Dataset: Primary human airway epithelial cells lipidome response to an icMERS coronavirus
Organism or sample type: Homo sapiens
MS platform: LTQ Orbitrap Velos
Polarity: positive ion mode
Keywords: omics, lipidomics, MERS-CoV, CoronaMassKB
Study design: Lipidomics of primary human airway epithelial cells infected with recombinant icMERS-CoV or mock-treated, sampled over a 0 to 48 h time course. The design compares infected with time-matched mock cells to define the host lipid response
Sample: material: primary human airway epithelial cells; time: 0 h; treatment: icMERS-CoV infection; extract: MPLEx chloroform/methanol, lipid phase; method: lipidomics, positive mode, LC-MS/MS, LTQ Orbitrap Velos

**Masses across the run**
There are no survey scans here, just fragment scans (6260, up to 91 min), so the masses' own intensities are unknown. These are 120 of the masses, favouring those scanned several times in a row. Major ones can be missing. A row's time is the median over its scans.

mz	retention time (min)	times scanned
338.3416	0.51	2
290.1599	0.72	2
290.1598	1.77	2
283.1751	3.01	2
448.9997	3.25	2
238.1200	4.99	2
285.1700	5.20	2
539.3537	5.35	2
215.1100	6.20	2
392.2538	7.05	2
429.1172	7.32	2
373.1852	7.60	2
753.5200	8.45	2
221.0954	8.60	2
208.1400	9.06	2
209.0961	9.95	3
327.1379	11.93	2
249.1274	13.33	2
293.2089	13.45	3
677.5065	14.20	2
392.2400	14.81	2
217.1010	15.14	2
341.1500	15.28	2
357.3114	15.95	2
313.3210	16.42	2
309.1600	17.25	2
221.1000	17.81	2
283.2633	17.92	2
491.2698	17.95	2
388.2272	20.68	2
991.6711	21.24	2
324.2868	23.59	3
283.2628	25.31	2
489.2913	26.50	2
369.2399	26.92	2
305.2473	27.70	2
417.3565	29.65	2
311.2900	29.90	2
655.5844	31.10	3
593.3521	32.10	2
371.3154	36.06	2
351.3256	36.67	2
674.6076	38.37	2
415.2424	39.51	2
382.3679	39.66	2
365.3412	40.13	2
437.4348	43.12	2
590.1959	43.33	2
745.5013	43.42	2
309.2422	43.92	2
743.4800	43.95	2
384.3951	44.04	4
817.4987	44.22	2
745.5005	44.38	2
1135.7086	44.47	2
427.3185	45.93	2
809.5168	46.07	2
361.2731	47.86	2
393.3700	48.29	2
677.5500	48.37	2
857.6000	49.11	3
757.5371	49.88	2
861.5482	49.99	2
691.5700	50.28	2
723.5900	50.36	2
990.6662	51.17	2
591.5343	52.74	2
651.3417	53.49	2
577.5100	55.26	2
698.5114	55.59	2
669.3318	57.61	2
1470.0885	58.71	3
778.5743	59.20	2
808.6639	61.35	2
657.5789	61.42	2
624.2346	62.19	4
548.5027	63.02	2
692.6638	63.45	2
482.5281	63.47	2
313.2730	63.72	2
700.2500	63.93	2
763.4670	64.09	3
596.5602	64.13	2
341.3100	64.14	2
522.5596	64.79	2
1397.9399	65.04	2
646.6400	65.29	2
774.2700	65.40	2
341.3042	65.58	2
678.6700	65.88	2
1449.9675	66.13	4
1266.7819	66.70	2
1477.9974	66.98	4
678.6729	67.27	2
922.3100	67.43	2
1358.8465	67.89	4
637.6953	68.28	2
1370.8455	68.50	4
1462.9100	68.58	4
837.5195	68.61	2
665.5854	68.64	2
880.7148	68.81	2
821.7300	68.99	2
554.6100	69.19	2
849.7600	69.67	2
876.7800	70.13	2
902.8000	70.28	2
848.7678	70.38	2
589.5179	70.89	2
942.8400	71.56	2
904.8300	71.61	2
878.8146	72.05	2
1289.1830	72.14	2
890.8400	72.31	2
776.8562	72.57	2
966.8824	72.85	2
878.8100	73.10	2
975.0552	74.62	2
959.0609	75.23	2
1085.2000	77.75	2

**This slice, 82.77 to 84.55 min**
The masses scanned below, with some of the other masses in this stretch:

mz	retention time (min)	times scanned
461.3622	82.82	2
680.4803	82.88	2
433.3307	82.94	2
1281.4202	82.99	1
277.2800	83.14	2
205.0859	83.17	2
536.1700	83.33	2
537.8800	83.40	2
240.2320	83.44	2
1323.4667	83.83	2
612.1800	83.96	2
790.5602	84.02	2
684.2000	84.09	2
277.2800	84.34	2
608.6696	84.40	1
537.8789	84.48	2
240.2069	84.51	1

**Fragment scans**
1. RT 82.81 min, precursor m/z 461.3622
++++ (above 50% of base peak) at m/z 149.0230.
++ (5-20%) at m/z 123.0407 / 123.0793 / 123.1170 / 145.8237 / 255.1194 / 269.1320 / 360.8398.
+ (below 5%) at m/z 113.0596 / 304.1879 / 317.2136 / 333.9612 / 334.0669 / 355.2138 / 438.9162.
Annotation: Likely formula C29H48O4 ([M+H]+, ion C29H49O4+). A better scan would help confirm this. Confidence 0.78.
Fragment ions: 149.0230 C8H5O3+; 123.1170 C9H15+; 123.0793 C8H11O+; 113.0596 C6H9O2+
Candidates for C29H48O4 [M+H]+, with the chance of each: 1-O-decyl 2-O-undecyl benzene-1,2-dicarboxylate, CCCCCCCCCCCOC(=O)c1ccccc1C(=O)OCCCCCCCCCC: 11%; 2-henicosoxycarbonylbenzoic acid, CCCCCCCCCCCCCCCCCCCCCOC(=O)c1ccccc1C(=O)O: 10%; other: 79%

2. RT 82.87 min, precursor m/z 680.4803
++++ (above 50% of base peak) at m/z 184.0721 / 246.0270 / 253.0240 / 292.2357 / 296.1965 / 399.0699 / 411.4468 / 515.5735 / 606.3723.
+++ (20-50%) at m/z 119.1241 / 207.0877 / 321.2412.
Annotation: Ion formula probably C42H67NO4P+. Another ion of the same compound would help confirm this.

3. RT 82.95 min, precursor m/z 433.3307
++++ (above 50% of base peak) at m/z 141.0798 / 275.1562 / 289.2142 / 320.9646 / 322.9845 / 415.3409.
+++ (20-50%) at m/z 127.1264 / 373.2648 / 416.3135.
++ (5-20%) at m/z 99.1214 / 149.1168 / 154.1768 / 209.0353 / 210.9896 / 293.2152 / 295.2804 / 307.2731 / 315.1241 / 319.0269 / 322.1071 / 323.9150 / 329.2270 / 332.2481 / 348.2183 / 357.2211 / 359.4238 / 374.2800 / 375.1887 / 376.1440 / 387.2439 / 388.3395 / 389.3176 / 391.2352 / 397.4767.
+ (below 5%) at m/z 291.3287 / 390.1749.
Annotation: Ion formula probably C27H45O4+. Much of the strong signal is not assigned to this ion.

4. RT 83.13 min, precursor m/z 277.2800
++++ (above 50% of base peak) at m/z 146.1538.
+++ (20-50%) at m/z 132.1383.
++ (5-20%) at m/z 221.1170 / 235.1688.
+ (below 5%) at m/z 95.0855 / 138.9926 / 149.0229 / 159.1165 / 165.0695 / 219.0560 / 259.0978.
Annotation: Formula: undetermined. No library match.

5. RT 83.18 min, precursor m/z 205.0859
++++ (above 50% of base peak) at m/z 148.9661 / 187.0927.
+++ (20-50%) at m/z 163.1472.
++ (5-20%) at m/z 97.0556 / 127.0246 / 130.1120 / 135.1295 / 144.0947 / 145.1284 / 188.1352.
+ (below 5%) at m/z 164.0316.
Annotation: Ion formula probably C12H13O3+. A better scan would help confirm this. Much of the strong signal is not assigned to this ion.

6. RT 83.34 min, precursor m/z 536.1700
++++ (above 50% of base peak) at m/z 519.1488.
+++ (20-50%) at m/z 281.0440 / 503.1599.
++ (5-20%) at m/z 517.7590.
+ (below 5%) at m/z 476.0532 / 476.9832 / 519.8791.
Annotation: Likely siloxane background ion. A better scan would help confirm this. Confidence 0.93.

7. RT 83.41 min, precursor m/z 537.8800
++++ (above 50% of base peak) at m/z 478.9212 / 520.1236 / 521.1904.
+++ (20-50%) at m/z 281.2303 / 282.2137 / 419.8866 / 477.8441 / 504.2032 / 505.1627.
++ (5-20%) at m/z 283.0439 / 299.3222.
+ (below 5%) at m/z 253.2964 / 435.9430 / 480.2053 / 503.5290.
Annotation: Likely inorganic or metal-containing ion. A better scan would help confirm this. Confidence 0.78.

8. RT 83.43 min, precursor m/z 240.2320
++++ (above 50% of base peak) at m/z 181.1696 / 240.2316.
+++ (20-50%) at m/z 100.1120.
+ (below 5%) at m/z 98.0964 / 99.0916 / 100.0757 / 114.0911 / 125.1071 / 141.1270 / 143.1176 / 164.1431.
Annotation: Ion formula probably C15H30NO+.

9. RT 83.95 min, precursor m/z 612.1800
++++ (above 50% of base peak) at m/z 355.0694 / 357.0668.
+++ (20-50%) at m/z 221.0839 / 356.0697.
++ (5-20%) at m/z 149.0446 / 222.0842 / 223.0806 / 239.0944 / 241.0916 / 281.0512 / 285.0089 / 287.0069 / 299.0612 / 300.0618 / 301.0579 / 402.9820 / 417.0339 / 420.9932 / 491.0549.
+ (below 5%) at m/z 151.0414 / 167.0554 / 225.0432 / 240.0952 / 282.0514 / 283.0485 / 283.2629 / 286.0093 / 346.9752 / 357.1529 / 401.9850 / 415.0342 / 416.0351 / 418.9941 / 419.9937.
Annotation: Likely siloxane background ion. A better scan would help confirm this. Confidence 0.93.

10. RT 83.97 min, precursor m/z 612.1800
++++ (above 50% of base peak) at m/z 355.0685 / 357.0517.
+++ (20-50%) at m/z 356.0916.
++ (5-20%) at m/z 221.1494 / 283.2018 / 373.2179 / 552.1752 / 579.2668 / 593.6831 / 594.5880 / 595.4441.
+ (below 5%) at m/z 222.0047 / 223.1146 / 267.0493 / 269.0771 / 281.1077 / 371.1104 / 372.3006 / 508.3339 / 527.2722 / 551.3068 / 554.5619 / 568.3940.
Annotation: Likely siloxane background ion. A better scan would help confirm this. Confidence 0.93.

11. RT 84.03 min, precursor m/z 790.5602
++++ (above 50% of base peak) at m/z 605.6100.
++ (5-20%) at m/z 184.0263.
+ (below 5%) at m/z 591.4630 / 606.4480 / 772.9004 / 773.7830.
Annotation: Likely formula C42H80NO10P ([M+H]+, ion C42H81NO10P+). Confidence 0.87. Likely class: Glycerophospholipids. A better scan would help confirm this.

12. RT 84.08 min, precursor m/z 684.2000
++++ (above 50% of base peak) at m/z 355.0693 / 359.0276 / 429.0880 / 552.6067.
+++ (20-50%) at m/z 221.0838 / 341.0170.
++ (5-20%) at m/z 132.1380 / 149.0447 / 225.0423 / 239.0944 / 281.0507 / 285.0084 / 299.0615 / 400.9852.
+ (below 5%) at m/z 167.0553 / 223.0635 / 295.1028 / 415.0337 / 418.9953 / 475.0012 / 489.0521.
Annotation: Likely siloxane background ion. Confidence 0.95.

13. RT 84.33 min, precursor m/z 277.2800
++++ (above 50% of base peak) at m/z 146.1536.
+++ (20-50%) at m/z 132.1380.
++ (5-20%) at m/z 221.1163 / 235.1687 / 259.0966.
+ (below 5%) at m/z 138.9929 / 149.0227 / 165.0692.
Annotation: Formula: undetermined. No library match.

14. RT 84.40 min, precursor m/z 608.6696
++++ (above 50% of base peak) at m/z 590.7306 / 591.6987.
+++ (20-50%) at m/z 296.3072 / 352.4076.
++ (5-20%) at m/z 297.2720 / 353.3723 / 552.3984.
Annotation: Ion formula probably C41H86NO+.

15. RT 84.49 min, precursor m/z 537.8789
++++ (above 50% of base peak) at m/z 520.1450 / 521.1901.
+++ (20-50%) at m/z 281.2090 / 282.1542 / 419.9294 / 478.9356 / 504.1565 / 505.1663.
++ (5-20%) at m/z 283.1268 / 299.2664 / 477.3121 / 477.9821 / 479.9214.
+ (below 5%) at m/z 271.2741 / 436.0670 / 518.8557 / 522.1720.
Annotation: Likely inorganic or metal-containing ion. A better scan would help confirm this. Confidence 0.78.

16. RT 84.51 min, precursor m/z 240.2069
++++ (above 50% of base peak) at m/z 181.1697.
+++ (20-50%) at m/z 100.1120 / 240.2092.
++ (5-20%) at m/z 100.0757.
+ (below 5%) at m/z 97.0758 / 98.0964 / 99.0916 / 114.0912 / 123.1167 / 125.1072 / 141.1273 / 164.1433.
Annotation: Level 4: C13H25N3O | [M+H]+.
Fragment ions: 240.2092 C13H26N3O+ precursor; 181.1697 C11H21N2+ loss of C2H5NO; 164.1433 C11H18N+ loss of C2H8N2O; 100.1120 C6H14N+; 100.0757 C5H10NO+; 98.0964 C6H12N+

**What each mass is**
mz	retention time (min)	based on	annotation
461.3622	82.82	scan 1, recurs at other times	probably C29H48O4 [M+H]+ (perhaps background, or a peak's tail)
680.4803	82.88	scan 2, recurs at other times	tentatively C42H67NO4P+ (perhaps background, or a peak's tail)
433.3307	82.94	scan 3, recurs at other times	tentatively C27H45O4+ (the spectrum may be mixed) (perhaps background, or a peak's tail)
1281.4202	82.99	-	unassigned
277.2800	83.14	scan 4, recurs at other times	unassigned (perhaps background, or a peak's tail)
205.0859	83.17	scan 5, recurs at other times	tentatively C12H13O3+ (the spectrum may be mixed) (perhaps background, or a peak's tail)
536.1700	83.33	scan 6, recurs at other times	probably a siloxane background ion (perhaps background, or a peak's tail)
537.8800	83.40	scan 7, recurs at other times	probably an inorganic or metal-containing ion (perhaps background, or a peak's tail)
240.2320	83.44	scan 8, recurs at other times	tentatively C15H30NO+ (perhaps background, or a peak's tail)
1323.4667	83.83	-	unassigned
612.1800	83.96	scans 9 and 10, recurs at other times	probably a siloxane background ion (perhaps background, or a peak's tail)
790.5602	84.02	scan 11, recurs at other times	probably C42H80NO10P [M+H]+ (perhaps background, or a peak's tail)
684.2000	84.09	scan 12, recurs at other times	probably a siloxane background ion (perhaps background, or a peak's tail)
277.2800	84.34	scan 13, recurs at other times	unassigned (perhaps background, or a peak's tail)
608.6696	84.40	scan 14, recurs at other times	tentatively C41H86NO+ (perhaps background, or a peak's tail)
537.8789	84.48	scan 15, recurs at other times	probably an inorganic or metal-containing ion (perhaps background, or a peak's tail)
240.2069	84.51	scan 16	probably C13H25N3O [M+H]+